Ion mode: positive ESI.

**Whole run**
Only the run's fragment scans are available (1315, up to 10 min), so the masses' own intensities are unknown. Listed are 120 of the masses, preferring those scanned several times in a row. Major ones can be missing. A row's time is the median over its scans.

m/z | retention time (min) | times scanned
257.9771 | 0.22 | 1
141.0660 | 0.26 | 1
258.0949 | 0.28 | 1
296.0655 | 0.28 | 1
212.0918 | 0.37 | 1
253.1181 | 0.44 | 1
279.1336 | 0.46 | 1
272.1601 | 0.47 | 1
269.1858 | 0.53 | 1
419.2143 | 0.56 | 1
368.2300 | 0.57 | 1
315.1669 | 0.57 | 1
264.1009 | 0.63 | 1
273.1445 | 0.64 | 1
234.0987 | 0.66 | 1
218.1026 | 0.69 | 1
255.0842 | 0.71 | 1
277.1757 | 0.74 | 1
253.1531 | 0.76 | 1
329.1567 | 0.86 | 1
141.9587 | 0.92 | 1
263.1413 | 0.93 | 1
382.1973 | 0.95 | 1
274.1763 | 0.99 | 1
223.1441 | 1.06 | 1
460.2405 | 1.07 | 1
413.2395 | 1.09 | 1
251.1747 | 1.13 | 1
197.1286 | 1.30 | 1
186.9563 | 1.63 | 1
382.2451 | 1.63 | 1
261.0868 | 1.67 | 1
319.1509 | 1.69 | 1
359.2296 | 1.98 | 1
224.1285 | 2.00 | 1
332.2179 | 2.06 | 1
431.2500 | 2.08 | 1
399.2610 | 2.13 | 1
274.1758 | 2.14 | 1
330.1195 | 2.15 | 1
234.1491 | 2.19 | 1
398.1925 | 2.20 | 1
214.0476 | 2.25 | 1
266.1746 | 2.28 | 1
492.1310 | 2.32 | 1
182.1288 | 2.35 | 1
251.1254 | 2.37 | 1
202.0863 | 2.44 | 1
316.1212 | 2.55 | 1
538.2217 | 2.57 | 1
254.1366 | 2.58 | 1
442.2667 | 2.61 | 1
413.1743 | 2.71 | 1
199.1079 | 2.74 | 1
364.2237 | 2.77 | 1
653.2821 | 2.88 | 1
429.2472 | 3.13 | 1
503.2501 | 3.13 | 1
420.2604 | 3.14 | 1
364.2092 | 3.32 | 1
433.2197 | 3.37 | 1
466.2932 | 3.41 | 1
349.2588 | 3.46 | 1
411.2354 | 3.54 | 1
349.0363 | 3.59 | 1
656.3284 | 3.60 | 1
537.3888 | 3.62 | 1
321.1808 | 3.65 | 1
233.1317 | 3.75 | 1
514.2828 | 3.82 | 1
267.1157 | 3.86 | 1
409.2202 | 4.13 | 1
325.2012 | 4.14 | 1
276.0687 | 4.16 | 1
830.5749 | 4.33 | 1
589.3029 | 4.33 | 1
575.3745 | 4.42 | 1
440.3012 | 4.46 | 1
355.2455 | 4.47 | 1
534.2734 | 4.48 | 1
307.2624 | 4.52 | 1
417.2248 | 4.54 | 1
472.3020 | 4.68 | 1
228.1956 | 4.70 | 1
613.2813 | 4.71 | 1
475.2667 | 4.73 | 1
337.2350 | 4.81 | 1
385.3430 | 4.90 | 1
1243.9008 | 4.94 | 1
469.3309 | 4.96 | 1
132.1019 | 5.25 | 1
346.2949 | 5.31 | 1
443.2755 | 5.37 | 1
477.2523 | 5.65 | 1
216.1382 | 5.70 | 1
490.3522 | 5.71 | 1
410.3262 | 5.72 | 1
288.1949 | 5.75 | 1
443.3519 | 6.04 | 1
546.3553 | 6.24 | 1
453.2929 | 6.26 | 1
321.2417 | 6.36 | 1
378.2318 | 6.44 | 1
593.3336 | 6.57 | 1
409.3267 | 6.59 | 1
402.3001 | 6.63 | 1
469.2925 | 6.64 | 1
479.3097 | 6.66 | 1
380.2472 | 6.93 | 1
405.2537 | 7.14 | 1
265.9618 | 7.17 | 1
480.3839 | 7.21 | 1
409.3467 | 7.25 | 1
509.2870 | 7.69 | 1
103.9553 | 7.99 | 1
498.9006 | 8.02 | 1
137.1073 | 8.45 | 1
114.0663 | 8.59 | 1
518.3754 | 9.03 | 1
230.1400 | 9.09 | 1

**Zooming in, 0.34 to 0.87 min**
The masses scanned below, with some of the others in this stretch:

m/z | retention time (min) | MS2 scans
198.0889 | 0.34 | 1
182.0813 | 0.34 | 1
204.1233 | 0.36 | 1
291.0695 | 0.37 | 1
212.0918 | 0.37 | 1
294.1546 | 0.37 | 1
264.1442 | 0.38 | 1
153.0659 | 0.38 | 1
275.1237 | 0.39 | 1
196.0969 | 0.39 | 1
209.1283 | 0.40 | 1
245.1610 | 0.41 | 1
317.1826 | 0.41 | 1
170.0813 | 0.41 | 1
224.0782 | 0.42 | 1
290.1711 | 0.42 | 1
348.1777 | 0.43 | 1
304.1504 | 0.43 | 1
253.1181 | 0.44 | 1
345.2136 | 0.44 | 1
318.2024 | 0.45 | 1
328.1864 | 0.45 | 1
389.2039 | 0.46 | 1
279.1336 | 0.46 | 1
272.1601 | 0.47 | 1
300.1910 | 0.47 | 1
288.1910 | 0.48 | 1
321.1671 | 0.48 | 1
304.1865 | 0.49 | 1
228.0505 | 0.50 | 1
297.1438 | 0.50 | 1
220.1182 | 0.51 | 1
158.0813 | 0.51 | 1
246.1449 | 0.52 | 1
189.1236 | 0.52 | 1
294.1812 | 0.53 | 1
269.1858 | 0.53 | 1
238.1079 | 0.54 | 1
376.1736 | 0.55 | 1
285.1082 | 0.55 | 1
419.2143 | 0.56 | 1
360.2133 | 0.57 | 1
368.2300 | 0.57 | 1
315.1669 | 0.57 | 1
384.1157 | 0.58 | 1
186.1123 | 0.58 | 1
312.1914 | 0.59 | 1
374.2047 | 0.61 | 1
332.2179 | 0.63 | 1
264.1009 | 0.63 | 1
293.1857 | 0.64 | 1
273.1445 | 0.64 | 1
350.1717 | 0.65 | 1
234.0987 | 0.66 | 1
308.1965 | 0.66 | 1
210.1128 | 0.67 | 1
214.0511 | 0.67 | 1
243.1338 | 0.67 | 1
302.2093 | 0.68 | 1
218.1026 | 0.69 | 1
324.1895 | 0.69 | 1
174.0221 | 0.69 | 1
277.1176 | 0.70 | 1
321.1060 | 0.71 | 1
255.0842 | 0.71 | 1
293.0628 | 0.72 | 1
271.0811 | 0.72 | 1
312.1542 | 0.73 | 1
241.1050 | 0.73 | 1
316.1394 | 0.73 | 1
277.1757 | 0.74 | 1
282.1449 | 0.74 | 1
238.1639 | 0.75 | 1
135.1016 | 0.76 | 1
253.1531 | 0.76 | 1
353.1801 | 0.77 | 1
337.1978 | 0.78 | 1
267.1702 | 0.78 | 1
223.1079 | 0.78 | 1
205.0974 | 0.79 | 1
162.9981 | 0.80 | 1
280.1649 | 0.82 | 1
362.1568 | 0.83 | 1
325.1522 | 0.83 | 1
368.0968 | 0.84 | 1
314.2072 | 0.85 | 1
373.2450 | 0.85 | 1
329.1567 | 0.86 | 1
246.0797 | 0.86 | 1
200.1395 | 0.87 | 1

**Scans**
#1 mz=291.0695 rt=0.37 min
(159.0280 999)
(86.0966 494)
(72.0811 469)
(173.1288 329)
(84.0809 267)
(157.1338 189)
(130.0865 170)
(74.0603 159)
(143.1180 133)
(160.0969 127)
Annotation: [M+Na]+ of C10H12N4O5; best candidate, uncertain: Inosine, O=c1nc[nH]c2c1ncn2C1OC(CO)C(O)C1O.
Assigned peaks:
  159.0280 C5H4N4NaO+
  84.0809 C5H10N+
  74.0603 C3H8NO+
  72.0811 C4H10N+
Chance of each structure for C10H12N4O5 [M+Na]+:
  Inosine, O=c1nc[nH]c2c1ncn2C1OC(CO)C(O)C1O 0.57
  O=C1N=CN=C2C1C=NN2C1OC(CO)C(O)C1O 0.03
  none of these 0.40

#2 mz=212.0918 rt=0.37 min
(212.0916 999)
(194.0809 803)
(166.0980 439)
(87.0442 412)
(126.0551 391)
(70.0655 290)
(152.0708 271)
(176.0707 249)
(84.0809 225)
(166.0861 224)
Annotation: C10H14NO4+; most likely C10H13NO4 as [M+H]+. No structure assigned.
Assigned peaks:
  212.0916 C10H14NO4+ precursor
  194.0809 C10H12NO3+
  176.0707 C10H10NO2+
  166.0861 C9H12NO2+
  152.0708 C8H10NO2+
  126.0551 C6H8NO2+
  87.0442 C4H7O2+
  84.0809 C5H10N+
  70.0655 C4H8N+
Chance of each structure for C10H13NO4 [M+H]+:
  4-[2-formyl-5-(hydroxymethyl)pyrrol-1-yl]butanoic acid, O=Cc1ccc(CO)n1CCCC(=O)O 0.14
  none of these 0.86

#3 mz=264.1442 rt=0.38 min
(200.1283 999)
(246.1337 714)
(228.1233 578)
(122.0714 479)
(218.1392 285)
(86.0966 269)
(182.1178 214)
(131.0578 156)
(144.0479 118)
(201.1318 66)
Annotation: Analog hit: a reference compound | CC(C)CC(NC(C=O)C(O)C(O)C(O)CO)C(=O)O | [M+H]+ | delta -30.0106 | -CH2O. Likely C11H21NO6, observed as [M+H]+. The link is tentative.
Assigned peaks:
  246.1337 C11H20NO5+
  228.1233 C11H18NO4+
  218.1392 C10H20NO4+
  200.1283 C10H18NO3+
  182.1178 C10H16NO2+
  86.0966 C5H12N+

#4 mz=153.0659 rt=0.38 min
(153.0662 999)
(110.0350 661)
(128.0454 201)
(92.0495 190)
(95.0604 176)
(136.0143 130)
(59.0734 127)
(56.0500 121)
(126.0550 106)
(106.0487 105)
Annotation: C7H9N2O2+; most likely C7H8N2O2 as [M+H]+. No structure assigned.

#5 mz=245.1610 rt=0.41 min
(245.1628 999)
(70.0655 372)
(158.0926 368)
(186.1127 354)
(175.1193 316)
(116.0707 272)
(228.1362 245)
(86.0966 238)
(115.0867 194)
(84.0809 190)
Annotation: Formula C10H20N4O3, ion [M+H]+. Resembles C4:0 N-Acyl Arginine (C(N)(N)=NCCCC(NC(=O)CCC)C(=O)O) but not peak for peak; possibly an isomer.
Assigned peaks:
  245.1628 C10H21N4O3+ precursor
  186.1127 C9H16NO3+
  175.1193 C6H15N4O2+
  158.0926 C6H12N3O2+
  116.0707 C5H10NO2+
  115.0867 C5H11N2O+
  70.0655 C4H8N+

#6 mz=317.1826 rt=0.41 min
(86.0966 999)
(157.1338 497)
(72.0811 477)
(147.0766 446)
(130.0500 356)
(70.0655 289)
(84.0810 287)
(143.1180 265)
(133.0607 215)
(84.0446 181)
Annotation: C13H25N4O5+; most likely C13H24N4O5 as [M+H]+. No structure assigned.
Assigned peaks:
  157.1338 C8H17N2O+
  147.0766 C5H11N2O3+
  143.1180 C7H15N2O+
  133.0607 C4H9N2O3+
  130.0500 C5H8NO3+
  86.0966 C5H12N+
  84.0810 C5H10N+
  84.0446 C4H6NO+
  72.0811 C4H10N+
  70.0655 C4H8N+

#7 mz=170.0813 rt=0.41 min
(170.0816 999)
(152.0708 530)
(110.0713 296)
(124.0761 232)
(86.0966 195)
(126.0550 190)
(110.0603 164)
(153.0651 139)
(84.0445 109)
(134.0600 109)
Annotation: Ion formula C8H12NO3+; adduct and structure open.
Assigned peaks:
  170.0816 C8H12NO3+ precursor
  152.0708 C8H10NO2+
  134.0600 C8H8NO+
  126.0550 C6H8NO2+
  124.0761 C7H10NO+
  110.0603 C6H8NO+
  86.0966 C5H12N+
  84.0445 C4H6NO+
Chance of each structure for C8H11NO3 [M+H]+:
  pyridoxine, Cc1ncc(CO)c(CO)c1O 0.22
  N-[(3R)-3-hydroxy-6-oxocyclohexen-1-yl]acetamide, CC(=O)NC1=CC(O)CCC1=O 0.04
  none of these 0.74

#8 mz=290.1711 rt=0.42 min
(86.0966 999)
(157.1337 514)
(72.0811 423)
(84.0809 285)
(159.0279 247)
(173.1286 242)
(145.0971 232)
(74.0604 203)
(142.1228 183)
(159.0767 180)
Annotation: C12H24N3O5+; most likely C12H23N3O5 as [M+H]+. No structure assigned.
Assigned peaks:
  173.1286 C8H17N2O2+
  159.0767 C6H11N2O3+
  159.0279 C4H5N3O4+•
  157.1337 C8H17N2O+
  145.0971 C6H13N2O2+
  142.1228 C8H16NO+
  86.0966 C5H12N+
  84.0809 C5H10N+
  74.0604 C3H8NO+
  72.0811 C4H10N+
Chance of each structure for C12H23N3O5 [M+H]+:
  Leu-Ala-Ser, CC(C)CC(N)C(=O)NC(C)C(=O)NC(CO)C(=O)O 0.15
  none of these 0.85

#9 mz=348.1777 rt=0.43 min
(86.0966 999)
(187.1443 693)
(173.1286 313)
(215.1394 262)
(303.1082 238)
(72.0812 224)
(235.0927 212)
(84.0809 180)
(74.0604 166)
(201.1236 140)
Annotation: C14H26N3O7+; most likely C14H25N3O7 as [M+H]+. No structure assigned.
Assigned peaks:
  235.0927 C8H15N2O6+
  215.1394 C10H19N2O3+
  201.1236 C9H17N2O3+
  187.1443 C9H19N2O2+
  173.1286 C8H17N2O2+
  86.0966 C5H12N+
  84.0809 C5H10N+
  74.0604 C3H8NO+
  72.0812 C4H10N+
Chance of each structure for C14H25N3O7 [M+H]+:
  Ile-Thr-Asp, CCC(C)C(N)C(=O)NC(C(=O)NC(CC(=O)O)C(=O)O)C(C)O 0.10
  Leu-Thr-Asp, CC(C)CC(N)C(=O)NC(C(=O)NC(CC(=O)O)C(=O)O)C(C)O 0.07
  none of these 0.83

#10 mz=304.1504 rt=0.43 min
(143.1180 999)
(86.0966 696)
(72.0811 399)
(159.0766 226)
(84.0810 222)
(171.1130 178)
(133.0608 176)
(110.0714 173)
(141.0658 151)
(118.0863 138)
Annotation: C12H22N3O6+; most likely C12H21N3O6 as [M+H]+. No structure assigned.
Assigned peaks:
  171.1130 C8H15N2O2+
  159.0766 C6H11N2O3+
  143.1180 C7H15N2O+
  141.0658 C6H9N2O2+
  133.0608 C4H9N2O3+
  118.0863 C5H12NO2+
  110.0714 C5H8N3+
  86.0966 C5H12N+
  84.0810 C5H10N+
  72.0811 C4H10N+
Chance of each structure for C12H21N3O6 [M+H]+:
  Gly-Ile-Asp, CCC(C)C(NC(=O)CN)C(=O)NC(CC(=O)O)C(=O)O 0.09
  Gly-Leu-Asp, CC(C)CC(NC(=O)CN)C(=O)NC(CC(=O)O)C(=O)O 0.04
  none of these 0.87

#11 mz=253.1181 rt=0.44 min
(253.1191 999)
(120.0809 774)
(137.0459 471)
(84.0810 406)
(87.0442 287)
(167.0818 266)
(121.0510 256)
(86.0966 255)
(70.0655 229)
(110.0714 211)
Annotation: C12H17N2O4+; most likely C12H16N2O4 as [M+H]+. No structure assigned.
Assigned peaks:
  253.1191 C12H17N2O4+ precursor
  167.0818 C8H11N2O2+
  120.0809 C8H10N+
  87.0442 C4H7O2+
  86.0966 C5H12N+
  84.0810 C5H10N+
  70.0655 C4H8N+
Chance of each structure for C12H16N2O4 [M+H]+:
  CC(N)C(=O)NC(Cc1ccc(O)cc1)C(=O)O 0.06
  H-Phe-Ser-OH, NC(Cc1ccccc1)C(=O)NC(CO)C(=O)O 0.04
  H-Beta-Ala-Tyr-OH, NCCC(=O)NC(Cc1ccc(O)cc1)C(=O)O 0.04
  Ser-phe, NC(CO)C(=O)NC(Cc1ccccc1)C(=O)O 0.03
  none of these 0.83

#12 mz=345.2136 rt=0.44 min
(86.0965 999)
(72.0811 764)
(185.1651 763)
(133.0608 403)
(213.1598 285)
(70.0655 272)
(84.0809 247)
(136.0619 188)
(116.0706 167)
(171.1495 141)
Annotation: C15H29N4O5+; most likely C15H28N4O5 as [M+H]+. No structure assigned.
Assigned peaks:
  213.1598 C11H21N2O2+
  185.1651 C10H21N2O+
  171.1495 C9H19N2O+
  133.0608 C4H9N2O3+
  116.0706 C5H10NO2+
  86.0965 C5H12N+
  84.0809 C5H10N+
  72.0811 C4H10N+
  70.0655 C4H8N+

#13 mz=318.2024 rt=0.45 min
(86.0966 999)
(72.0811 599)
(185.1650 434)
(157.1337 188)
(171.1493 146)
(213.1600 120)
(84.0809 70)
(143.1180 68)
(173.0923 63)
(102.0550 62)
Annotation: C14H28N3O5+; most likely C14H27N3O5 as [M+H]+. No structure assigned. Class: Polypeptides.
Assigned peaks:
  213.1600 C11H21N2O2+
  185.1650 C10H21N2O+
  173.0923 C7H13N2O3+
  171.1493 C9H19N2O+
  157.1337 C8H17N2O+
  143.1180 C7H15N2O+
  102.0550 C4H8NO2+
  86.0966 C5H12N+
  84.0809 C5H10N+
  72.0811 C4H10N+

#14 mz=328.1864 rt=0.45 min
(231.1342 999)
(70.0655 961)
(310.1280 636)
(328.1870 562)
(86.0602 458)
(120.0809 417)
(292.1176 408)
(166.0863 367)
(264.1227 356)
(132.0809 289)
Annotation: C15H26N3O5+; most likely C15H25N3O5 as [M+H]+. No structure assigned.
Assigned peaks:
  328.1870 C15H26N3O5+ precursor
  264.1227 C14H18NO4+
  231.1342 C10H19N2O4+
  166.0863 C9H12NO2+
  132.0809 C9H10N+
  120.0809 C8H10N+
  86.0602 C4H8NO+
  70.0655 C4H8N+
Chance of each structure for C15H25N3O5 [M+H]+:
  CC(C)C(NC(=O)C1CC(O)CN1C(=O)C1CCCN1)C(=O)O (in silico) 0.15
  none of these 0.85

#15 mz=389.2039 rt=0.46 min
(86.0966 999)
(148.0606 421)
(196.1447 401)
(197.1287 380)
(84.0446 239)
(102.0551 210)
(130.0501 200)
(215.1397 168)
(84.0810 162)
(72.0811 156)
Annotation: C16H29N4O7+; most likely C16H28N4O7 as [M+H]+. No structure assigned.
Assigned peaks:
  215.1397 C10H19N2O3+
  197.1287 C10H17N2O2+
  196.1447 C10H18N3O+
  148.0606 C5H10NO4+
  130.0501 C5H8NO3+
  102.0551 C4H8NO2+
  86.0966 C5H12N+
  84.0810 C5H10N+
  84.0446 C4H6NO+
  72.0811 C4H10N+

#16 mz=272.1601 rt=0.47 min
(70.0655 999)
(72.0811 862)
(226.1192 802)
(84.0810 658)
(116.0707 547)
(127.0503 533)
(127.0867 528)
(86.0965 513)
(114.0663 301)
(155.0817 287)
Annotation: Elutes with scan 8, and the two masses fit one molecule, C12H23N3O5, as [M+H]+ there and [M+H-H2O]+ here. The ion is then C12H22N3O4+.
Assigned peaks:
  226.1192 C10H16N3O3+
  155.0817 C7H11N2O2+
  127.0867 C6H11N2O+
  127.0503 C5H7N2O2+
  116.0707 C5H10NO2+
  114.0663 C4H8N3O+
  86.0965 C5H12N+
  84.0810 C5H10N+
  72.0811 C4H10N+
  70.0655 C4H8N+

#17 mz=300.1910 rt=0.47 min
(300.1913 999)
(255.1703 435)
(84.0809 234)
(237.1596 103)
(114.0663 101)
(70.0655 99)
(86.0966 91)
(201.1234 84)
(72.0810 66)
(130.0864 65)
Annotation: Ion formula C14H26N3O4+; adduct and structure open. Another ion of the same compound would help confirm this.
Assigned peaks:
  300.1913 C14H26N3O4+ precursor
  255.1703 C13H23N2O3+
  237.1596 C13H21N2O2+
  201.1234 C9H17N2O3+
  130.0864 C6H12NO2+
  114.0663 C4H8N3O+
  86.0966 C5H12N+
  84.0809 C5H10N+
  72.0810 C4H10N+
  70.0655 C4H8N+

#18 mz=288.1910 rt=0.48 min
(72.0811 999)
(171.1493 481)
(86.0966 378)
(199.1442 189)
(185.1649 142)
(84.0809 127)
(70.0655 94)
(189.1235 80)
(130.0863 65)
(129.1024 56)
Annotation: C13H26N3O4+; most likely C13H25N3O4 as [M+H]+. No structure assigned.
Assigned peaks:
  199.1442 C10H19N2O2+
  189.1235 C8H17N2O3+
  185.1649 C10H21N2O+
  171.1493 C9H19N2O+
  130.0863 C6H12NO2+
  129.1024 C6H13N2O+
  86.0966 C5H12N+
  84.0809 C5H10N+
  72.0811 C4H10N+
  70.0655 C4H8N+
Chance of each structure for C13H25N3O4 [M+H]+:
  Val-Val-Ala, CC(NC(=O)C(NC(=O)C(N)C(C)C)C(C)C)C(=O)O 0.27
  Val-Ala-Val, CC(NC(=O)C(N)C(C)C)C(=O)NC(C(=O)O)C(C)C 0.07
  none of these 0.66

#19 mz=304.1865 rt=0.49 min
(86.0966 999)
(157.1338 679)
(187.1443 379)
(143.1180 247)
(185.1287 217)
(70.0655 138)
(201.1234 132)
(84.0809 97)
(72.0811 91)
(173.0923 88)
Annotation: C13H26N3O5+; most likely C13H25N3O5 as [M+H]+. No structure assigned. Class: Polypeptides.
Assigned peaks:
  201.1234 C9H17N2O3+
  187.1443 C9H19N2O2+
  185.1287 C9H17N2O2+
  173.0923 C7H13N2O3+
  157.1338 C8H17N2O+
  143.1180 C7H15N2O+
  86.0966 C5H12N+
  84.0809 C5H10N+
  72.0811 C4H10N+
  70.0655 C4H8N+
Chance of each structure for C13H25N3O5 [M+H]+:
  Ile-Ala-Thr, CCC(C)C(N)C(=O)NC(C)C(=O)NC(C(=O)O)C(C)O 0.24
  Leu-Ala-Thr, CC(C)CC(N)C(=O)NC(C)C(=O)NC(C(=O)O)C(C)O 0.06
  none of these 0.70

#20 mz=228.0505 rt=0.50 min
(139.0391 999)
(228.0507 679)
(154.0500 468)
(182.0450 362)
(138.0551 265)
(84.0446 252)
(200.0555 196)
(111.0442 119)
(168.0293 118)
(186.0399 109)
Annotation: Ion formula C9H10NO6+; adduct and structure open.
Assigned peaks:
  228.0507 C9H10NO6+ precursor
  200.0555 C8H10NO5+
  186.0399 C7H8NO5+
  182.0450 C8H8NO4+
  168.0293 C7H6NO4+
  154.0500 C7H8NO3+
  139.0391 C7H7O3+
  138.0551 C7H8NO2+
  111.0442 C6H7O2+
  84.0446 C4H6NO+

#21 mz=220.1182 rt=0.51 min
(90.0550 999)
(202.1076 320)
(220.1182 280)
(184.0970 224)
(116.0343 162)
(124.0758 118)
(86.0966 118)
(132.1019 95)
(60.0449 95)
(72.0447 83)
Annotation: [M+H]+ of pantothenic acid (C9H17NO5); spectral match. CC(C)(CO)C(O)C(=O)NCCC(=O)O.
Assigned peaks:
  220.1182 C9H18NO5+ precursor
  202.1076 C9H16NO4+
  184.0970 C9H14NO3+
  124.0758 C7H10NO+
  116.0343 C4H6NO3+ from *C(=O)NCCC(=O)O
  90.0550 C3H8NO2+
  86.0966 C5H12N+
  72.0447 C3H6NO+

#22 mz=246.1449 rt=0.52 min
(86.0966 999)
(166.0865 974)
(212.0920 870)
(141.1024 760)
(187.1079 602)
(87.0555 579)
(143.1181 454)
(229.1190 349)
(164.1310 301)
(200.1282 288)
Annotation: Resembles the [M+H]+ spectrum of aspartylleucine (CC(C)CC(NC(=O)C(N)CC(=O)O)C(=O)O, m/z 247.1288); the precursor differs by +HN -O. Formula C10H19N3O4, [M+H]+. The formula is firmer than the structure.
Assigned peaks:
  229.1190 C10H17N2O4+
  187.1079 C8H15N2O3+
  166.0865 C9H12NO2+
  143.1181 C7H15N2O+
  141.1024 C7H13N2O+
  87.0555 C3H7N2O+
  86.0966 C5H12N+

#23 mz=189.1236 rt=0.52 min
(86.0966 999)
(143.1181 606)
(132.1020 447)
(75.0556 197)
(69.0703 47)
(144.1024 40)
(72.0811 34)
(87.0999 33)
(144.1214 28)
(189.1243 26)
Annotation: C8H17N2O3+; most likely C8H16N2O3 as [M+H]+. No structure assigned. Class: Carboxylic acids and derivatives.
Assigned peaks:
  189.1243 C8H17N2O3+ precursor
  144.1024 C7H14NO2+
  143.1181 C7H15N2O+
  132.1020 C6H14NO2+
  86.0966 C5H12N+
  75.0556 C2H7N2O+
  69.0703 C5H9+
Chance of each structure for C8H16N2O3 [M+H]+:
  Gly-Ile, CCC(C)C(NC(=O)CN)C(=O)O 0.15
  Gly-Leu, CC(C)CC(NC(=O)CN)C(=O)O 0.12
  none of these 0.73

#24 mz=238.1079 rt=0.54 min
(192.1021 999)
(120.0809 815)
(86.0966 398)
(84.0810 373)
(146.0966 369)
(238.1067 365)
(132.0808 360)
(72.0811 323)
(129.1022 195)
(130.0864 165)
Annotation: C12H16NO4+; most likely C12H15NO4 as [M+H]+. No structure assigned.
Assigned peaks:
  238.1067 C12H16NO4+ precursor
  192.1021 C11H14NO2+
  146.0966 C10H12N+
  132.0808 C9H10N+
  130.0864 C6H12NO2+
  120.0809 C8H10N+
  86.0966 C5H12N+
  84.0810 C5H10N+
  72.0811 C4H10N+
Chance of each structure for C12H15NO4 [M+H]+:
  2-[(2-methoxyacetyl)amino]-3-phenylpropanoic acid, COCC(=O)NC(Cc1ccccc1)C(=O)O 0.10
  2-(2-carboxyethylamino)-3-phenylpropanoic acid, O=C(O)CCNC(Cc1ccccc1)C(=O)O (in silico) 0.05
  none of these 0.85

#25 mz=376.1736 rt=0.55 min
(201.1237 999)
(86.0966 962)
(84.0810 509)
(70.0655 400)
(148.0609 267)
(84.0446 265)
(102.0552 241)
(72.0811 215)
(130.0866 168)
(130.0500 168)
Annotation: C15H26N3O8+; most likely C15H25N3O8 as [M+H]+. No structure assigned.
Assigned peaks:
  201.1237 C9H17N2O3+
  148.0609 C5H10NO4+
  130.0866 C6H12NO2+
  130.0500 C5H8NO3+
  102.0552 C4H8NO2+
  86.0966 C5H12N+
  84.0810 C5H10N+
  84.0446 C4H6NO+
  72.0811 C4H10N+
  70.0655 C4H8N+
Chance of each structure for C15H25N3O8 [M+H]+:
  Asp-Ile-Glu, CCC(C)C(NC(=O)C(N)CC(=O)O)C(=O)NC(CCC(=O)O)C(=O)O 0.07
  Asp-Leu-Glu, CC(C)CC(NC(=O)C(N)CC(=O)O)C(=O)NC(CCC(=O)O)C(=O)O 0.05
  none of these 0.88

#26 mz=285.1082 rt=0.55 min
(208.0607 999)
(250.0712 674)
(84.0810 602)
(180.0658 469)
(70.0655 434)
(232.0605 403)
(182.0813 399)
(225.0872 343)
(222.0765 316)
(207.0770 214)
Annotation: Ion formula C12H17N2O6+; adduct and structure open.
Assigned peaks:
  250.0712 C12H12NO5+
  232.0605 C12H10NO4+
  225.0872 C10H13N2O4+
  222.0765 C11H12NO4+
  208.0607 C10H10NO4+
  207.0770 C10H11N2O3+
  182.0813 C9H12NO3+
  180.0658 C9H10NO3+
  84.0810 C5H10N+
  70.0655 C4H8N+

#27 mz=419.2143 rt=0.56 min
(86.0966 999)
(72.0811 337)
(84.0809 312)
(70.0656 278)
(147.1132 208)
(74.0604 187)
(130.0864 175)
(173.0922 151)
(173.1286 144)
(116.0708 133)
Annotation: C17H31N4O8+; most likely C17H30N4O8 as [M+H]+. No structure assigned.
Assigned peaks:
  173.1286 C8H17N2O2+
  173.0922 C7H13N2O3+
  147.1132 C6H15N2O2+
  130.0864 C6H12NO2+
  116.0708 C5H10NO2+
  86.0966 C5H12N+
  84.0809 C5H10N+
  74.0604 C3H8NO+
  72.0811 C4H10N+
  70.0656 C4H8N+

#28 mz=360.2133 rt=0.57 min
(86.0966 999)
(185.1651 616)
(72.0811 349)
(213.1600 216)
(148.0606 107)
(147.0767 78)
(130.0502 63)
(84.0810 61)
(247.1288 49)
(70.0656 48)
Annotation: C16H30N3O6+; most likely C16H29N3O6 as [M+H]+. No structure assigned.
Assigned peaks:
  247.1288 C10H19N2O5+
  213.1600 C11H21N2O2+
  185.1651 C10H21N2O+
  148.0606 C5H10NO4+
  147.0767 C5H11N2O3+
  130.0502 C5H8NO3+
  86.0966 C5H12N+
  84.0810 C5H10N+
  72.0811 C4H10N+
  70.0656 C4H8N+
Chance of each structure for C16H29N3O6 [M+H]+:
  Ile-Val-Glu, CCC(C)C(N)C(=O)NC(C(=O)NC(CCC(=O)O)C(=O)O)C(C)C 0.48
  Leu-Val-Glu, CC(C)CC(N)C(=O)NC(C(=O)NC(CCC(=O)O)C(=O)O)C(C)C 0.06
  Val-Ile-Glu, CCC(C)C(NC(=O)C(N)C(C)C)C(=O)NC(CCC(=O)O)C(=O)O 0.04
  none of these 0.42

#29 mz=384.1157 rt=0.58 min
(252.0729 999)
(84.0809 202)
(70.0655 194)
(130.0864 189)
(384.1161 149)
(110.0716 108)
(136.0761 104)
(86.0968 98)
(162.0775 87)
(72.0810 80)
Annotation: S-N6-succinyladenosine, O=C(O)CC(Nc1ncnc2c1ncn2C1OC(CO)C(O)C1O)C(=O)O; C14H17N5O8, [M+H]+. No standard was run.
Assigned peaks:
  384.1161 C14H18N5O8+ precursor
  252.0729 C9H10N5O4+ from *n1cnc2c(NC(CC(=O)O)C(=O)O)ncnc21
  162.0775 C7H8N5+
  136.0761 C8H10NO+
  130.0864 C6H12NO2+
  110.0716 C5H8N3+
  86.0968 C5H12N+
  84.0809 C5H10N+
  72.0810 C4H10N+
  70.0655 C4H8N+
Chance of each structure for C14H17N5O8 [M+H]+:
  S-N6-succinyladenosine, O=C(O)CC(Nc1ncnc2c1ncn2C1OC(CO)C(O)C1O)C(=O)O 0.91
  none of these 0.09

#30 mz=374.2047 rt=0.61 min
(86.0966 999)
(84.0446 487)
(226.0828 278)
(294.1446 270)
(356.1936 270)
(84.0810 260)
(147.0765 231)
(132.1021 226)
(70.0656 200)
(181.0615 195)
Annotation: C15H28N5O6+; most likely C15H27N5O6 as [M+H]+. No structure assigned.
Assigned peaks:
  356.1936 C15H26N5O5+
  294.1446 C14H20N3O4+
  226.0828 C9H12N3O4+
  181.0615 C8H9N2O3+
  147.0765 C5H11N2O3+
  132.1021 C6H14NO2+
  86.0966 C5H12N+
  84.0810 C5H10N+
  84.0446 C4H6NO+
  70.0656 C4H8N+

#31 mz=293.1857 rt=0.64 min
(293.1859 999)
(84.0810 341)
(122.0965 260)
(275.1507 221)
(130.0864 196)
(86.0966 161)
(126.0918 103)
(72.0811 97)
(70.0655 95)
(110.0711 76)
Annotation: Formula only (level 4): C16H24N2O3, [M+H]+.
Assigned peaks:
  293.1859 C16H25N2O3+ precursor
  275.1507 C16H21NO3+•
  130.0864 C6H12NO2+
  126.0918 C7H12NO+
  122.0965 C8H12N+
  86.0966 C5H12N+
  84.0810 C5H10N+
  72.0811 C4H10N+
  70.0655 C4H8N+

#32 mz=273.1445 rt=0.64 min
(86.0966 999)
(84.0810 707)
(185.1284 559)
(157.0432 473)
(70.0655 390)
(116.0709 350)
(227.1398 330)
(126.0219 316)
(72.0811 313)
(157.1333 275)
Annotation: C12H21N2O5+; most likely C12H20N2O5 as [M+H]+. No structure assigned. Class: Carboxylic acids and derivatives.
Assigned peaks:
  227.1398 C11H19N2O3+
  185.1284 C9H17N2O2+
  157.1333 C8H17N2O+
  116.0709 C5H10NO2+
  86.0966 C5H12N+
  84.0810 C5H10N+
  72.0811 C4H10N+
  70.0655 C4H8N+

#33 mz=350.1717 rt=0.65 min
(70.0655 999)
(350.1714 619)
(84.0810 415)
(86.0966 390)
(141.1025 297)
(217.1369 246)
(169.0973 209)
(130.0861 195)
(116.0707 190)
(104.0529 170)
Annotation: C17H24N3O5+; most likely C17H23N3O5 as [M+H]+. No structure assigned.
Assigned peaks:
  350.1714 C17H24N3O5+ precursor
  169.0973 C8H13N2O2+
  141.1025 C7H13N2O+
  130.0861 C6H12NO2+
  116.0707 C5H10NO2+
  86.0966 C5H12N+
  84.0810 C5H10N+
  70.0655 C4H8N+
Chance of each structure for C17H23N3O5 [M+H]+:
  Ala-Pro-Tyr, CC(N)C(=O)N1CCCC1C(=O)NC(Cc1ccc(O)cc1)C(=O)O 0.10
  none of these 0.90

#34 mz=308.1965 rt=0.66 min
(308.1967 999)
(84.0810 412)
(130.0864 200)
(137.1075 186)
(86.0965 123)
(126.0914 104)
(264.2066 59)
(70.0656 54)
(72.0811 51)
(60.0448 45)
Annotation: Ion formula C16H26N3O3+; adduct and structure open.
Assigned peaks:
  308.1967 C16H26N3O3+ precursor
  264.2066 C15H26N3O+
  137.1075 C8H13N2+
  130.0864 C6H12NO2+
  126.0914 C7H12NO+
  86.0965 C5H12N+
  84.0810 C5H10N+
  72.0811 C4H10N+
  70.0656 C4H8N+
  60.0448 C2H6NO+
Chance of each structure for C16H25N3O3 [M+H]+:
  CC(=O)NC(CCCCn1c(C)nc2c1CCCC2)C(=O)O (in silico) 0.09
  CC(=O)NC(CCCCn1ccnc1C1CCCC1)C(=O)O (in silico) 0.04
  none of these 0.87

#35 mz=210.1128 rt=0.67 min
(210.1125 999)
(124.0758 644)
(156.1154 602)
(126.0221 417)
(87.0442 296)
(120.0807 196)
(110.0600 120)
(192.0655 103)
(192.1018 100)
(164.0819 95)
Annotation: Ion formula C11H16NO3+; adduct and structure open.
Assigned peaks:
  210.1125 C11H16NO3+ precursor
  192.1018 C11H14NO2+
  124.0758 C7H10NO+
  120.0807 C8H10N+
  110.0600 C6H8NO+
  87.0442 C4H7O2+

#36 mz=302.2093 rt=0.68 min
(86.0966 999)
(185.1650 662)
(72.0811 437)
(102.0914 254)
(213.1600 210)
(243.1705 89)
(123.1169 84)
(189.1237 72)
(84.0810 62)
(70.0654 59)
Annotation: Best ion formula, uncertain: C14H28N3O4+.
Assigned peaks:
  243.1705 C12H23N2O3+
  213.1600 C11H21N2O2+
  189.1237 C8H17N2O3+
  185.1650 C10H21N2O+
  123.1169 C9H15+
  102.0914 C5H12NO+
  86.0966 C5H12N+
  84.0810 C5H10N+
  72.0811 C4H10N+
  70.0654 C4H8N+
Chance of each structure for C14H27N3O4 [M+H]+:
  Leu-Val-Ala, CC(C)CC(N)C(=O)NC(C(=O)NC(C)C(=O)O)C(C)C 0.09
  Leu-Ala-Val, CC(C)CC(N)C(=O)NC(C)C(=O)NC(C(=O)O)C(C)C 0.08
  Ile-Val-Ala, CCC(C)C(N)C(=O)NC(C(=O)NC(C)C(=O)O)C(C)C 0.06
  Val-Leu-Ala, CC(C)CC(NC(=O)C(N)C(C)C)C(=O)NC(C)C(=O)O 0.06
  Val-Ile-Ala, CCC(C)C(NC(=O)C(N)C(C)C)C(=O)NC(C)C(=O)O 0.06
  none of these 0.65

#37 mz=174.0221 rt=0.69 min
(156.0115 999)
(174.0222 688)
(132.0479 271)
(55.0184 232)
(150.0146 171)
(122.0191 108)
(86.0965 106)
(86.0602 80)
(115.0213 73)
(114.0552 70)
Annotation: C6H8NO3S+; most likely C6H7NO3S as [M+H]+. No structure assigned.
Assigned peaks:
  174.0222 C6H8NO3S+ precursor
  156.0115 C6H6NO2S+
  115.0213 C5H7OS+
  114.0552 C5H8NO2+
  86.0602 C4H8NO+
  55.0184 C3H3O+
Chance of each structure for C6H7NO3S [M+H]+:
  2-(1-hydroxyethyl)-1,3-thiazole-4-carboxylic acid, CC(O)c1nc(C(=O)O)cs1 0.18
  none of these 0.82

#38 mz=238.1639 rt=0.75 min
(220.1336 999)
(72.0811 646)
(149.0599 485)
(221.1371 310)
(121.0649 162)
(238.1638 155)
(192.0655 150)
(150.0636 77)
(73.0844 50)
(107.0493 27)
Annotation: C13H21N2O2+; most likely C13H20N2O2 as [M+H]+. No structure assigned. What was isolated is the M+1 isotope of that ion.

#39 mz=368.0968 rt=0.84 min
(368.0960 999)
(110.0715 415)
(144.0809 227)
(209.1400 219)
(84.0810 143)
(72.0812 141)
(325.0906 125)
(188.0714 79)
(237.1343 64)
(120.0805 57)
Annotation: Mass differences fit HNCO to 325.0906. Fragments with one fitting formula: 144.0809 C10H10N+, 120.0805 C8H10N+, 84.0810 C5H10N+, 72.0812 C4H10N+. No formula scored well. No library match.

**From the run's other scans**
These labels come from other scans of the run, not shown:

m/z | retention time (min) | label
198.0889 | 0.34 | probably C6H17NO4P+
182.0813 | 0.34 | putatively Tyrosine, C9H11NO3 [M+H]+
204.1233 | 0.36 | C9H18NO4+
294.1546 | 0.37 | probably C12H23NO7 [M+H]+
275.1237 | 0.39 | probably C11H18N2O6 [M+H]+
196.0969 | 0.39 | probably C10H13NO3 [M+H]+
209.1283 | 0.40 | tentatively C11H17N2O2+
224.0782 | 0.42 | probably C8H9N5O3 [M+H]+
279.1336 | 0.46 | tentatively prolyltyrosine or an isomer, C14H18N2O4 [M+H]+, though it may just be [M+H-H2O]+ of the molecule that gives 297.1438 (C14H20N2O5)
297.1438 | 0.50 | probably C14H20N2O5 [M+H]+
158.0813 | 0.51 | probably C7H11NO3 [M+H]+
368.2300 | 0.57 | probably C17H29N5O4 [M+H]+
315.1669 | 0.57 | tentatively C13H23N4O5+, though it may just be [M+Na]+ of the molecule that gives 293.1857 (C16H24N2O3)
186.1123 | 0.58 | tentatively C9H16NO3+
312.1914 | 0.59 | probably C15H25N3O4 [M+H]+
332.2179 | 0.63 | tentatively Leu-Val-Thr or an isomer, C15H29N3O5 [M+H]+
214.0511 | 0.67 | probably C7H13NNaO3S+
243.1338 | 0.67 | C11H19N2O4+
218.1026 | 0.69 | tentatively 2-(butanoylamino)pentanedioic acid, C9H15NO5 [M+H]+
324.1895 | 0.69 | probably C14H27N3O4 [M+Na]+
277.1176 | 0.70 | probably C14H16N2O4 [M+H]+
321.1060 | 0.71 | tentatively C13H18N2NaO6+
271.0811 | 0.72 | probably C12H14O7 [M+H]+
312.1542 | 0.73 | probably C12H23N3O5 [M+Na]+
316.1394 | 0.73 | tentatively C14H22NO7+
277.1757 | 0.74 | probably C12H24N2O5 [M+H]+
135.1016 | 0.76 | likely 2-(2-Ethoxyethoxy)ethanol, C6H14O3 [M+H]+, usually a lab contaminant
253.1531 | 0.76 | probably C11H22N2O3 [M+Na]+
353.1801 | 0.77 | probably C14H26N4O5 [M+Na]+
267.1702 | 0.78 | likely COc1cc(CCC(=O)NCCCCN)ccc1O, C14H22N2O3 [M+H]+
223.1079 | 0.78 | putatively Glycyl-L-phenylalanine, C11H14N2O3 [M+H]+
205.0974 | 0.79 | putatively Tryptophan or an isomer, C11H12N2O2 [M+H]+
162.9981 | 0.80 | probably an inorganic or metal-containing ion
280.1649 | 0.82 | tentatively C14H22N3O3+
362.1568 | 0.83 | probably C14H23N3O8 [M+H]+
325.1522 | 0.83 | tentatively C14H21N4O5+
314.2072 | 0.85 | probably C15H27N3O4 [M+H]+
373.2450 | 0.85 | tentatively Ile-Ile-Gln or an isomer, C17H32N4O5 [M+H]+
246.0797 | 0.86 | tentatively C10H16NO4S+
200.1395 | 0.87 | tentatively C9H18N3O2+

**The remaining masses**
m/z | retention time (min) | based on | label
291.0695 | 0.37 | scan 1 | tentatively Inosine, C10H12N4O5 [M+Na]+
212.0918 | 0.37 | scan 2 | probably C10H13NO4 [M+H]+
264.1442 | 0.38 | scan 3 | probably C11H21NO6 [M+H]+
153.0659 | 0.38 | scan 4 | probably C7H8N2O2 [M+H]+
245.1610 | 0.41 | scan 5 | tentatively C4:0 N-Acyl Arginine or an isomer, C10H20N4O3 [M+H]+
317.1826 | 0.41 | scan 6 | probably C13H24N4O5 [M+H]+
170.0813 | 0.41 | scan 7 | C8H12NO3+
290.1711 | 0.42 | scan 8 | probably C12H23N3O5 [M+H]+
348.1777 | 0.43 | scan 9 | probably C14H25N3O7 [M+H]+
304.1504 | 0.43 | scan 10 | probably C12H21N3O6 [M+H]+
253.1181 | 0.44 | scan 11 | probably C12H16N2O4 [M+H]+
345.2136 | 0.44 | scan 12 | probably C15H28N4O5 [M+H]+
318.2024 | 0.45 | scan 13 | probably C14H27N3O5 [M+H]+
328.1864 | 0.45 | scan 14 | probably C15H25N3O5 [M+H]+
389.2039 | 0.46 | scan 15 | probably C16H28N4O7 [M+H]+
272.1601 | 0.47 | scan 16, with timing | probably [M+H-H2O]+ of the molecule that gives 290.1711 (C12H23N3O5)
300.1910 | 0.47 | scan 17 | probably C14H26N3O4+
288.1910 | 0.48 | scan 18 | probably C13H25N3O4 [M+H]+
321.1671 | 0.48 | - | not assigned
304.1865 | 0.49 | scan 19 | probably C13H25N3O5 [M+H]+
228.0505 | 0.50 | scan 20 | C9H10NO6+
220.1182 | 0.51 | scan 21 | putatively pantothenic acid, C9H17NO5 [M+H]+
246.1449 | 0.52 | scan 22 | probably C10H19N3O4 [M+H]+
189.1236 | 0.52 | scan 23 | probably C8H16N2O3 [M+H]+
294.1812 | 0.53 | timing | probably [M+H-H2O]+ of the molecule that gives 312.1914 (C15H25N3O4)
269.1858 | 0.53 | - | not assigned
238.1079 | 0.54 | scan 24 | probably C12H15NO4 [M+H]+
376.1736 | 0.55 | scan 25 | probably C15H25N3O8 [M+H]+
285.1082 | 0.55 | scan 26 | C12H17N2O6+
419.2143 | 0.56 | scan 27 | probably C17H30N4O8 [M+H]+
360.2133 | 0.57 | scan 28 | probably C16H29N3O6 [M+H]+
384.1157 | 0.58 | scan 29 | S-N6-succinyladenosine, C14H17N5O8 [M+H]+
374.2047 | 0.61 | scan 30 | probably C15H27N5O6 [M+H]+
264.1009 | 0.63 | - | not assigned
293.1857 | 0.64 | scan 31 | probably C16H24N2O3 [M+H]+
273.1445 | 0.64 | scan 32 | probably C12H20N2O5 [M+H]+
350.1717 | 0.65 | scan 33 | probably C17H23N3O5 [M+H]+
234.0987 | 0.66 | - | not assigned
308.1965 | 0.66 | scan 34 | C16H26N3O3+
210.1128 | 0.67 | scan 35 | C11H16NO3+
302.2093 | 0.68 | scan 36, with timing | probably [M+H]+ of the molecule that gives 324.1895 (C14H27N3O4)
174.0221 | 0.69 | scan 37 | probably C6H7NO3S [M+H]+
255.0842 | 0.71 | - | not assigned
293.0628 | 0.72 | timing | probably [M+Na]+ of the molecule that gives 271.0811 (C12H14O7)
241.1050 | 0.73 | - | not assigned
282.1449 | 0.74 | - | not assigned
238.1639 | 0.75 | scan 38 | perhaps an isotope peak of C13H21N2O2+
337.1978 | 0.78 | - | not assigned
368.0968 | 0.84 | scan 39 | not assigned
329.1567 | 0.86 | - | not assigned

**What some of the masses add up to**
- At 0.42 min, 2 masses probably come from one molecule, C12H23N3O5: 290.1711 [M+H]+ and 272.1601 [M+H-H2O]+.
- At 0.59 min, 2 masses probably come from one molecule, C15H25N3O4: 312.1914 [M+H]+ and 294.1812 [M+H-H2O]+.
- At 0.69 min, 2 masses probably come from one molecule, C14H27N3O4: 324.1895 [M+Na]+ and 302.2093 [M+H]+.
- At 0.72 min, 2 masses probably come from one molecule, C12H14O7: 271.0811 [M+H]+ and 293.0628 [M+Na]+.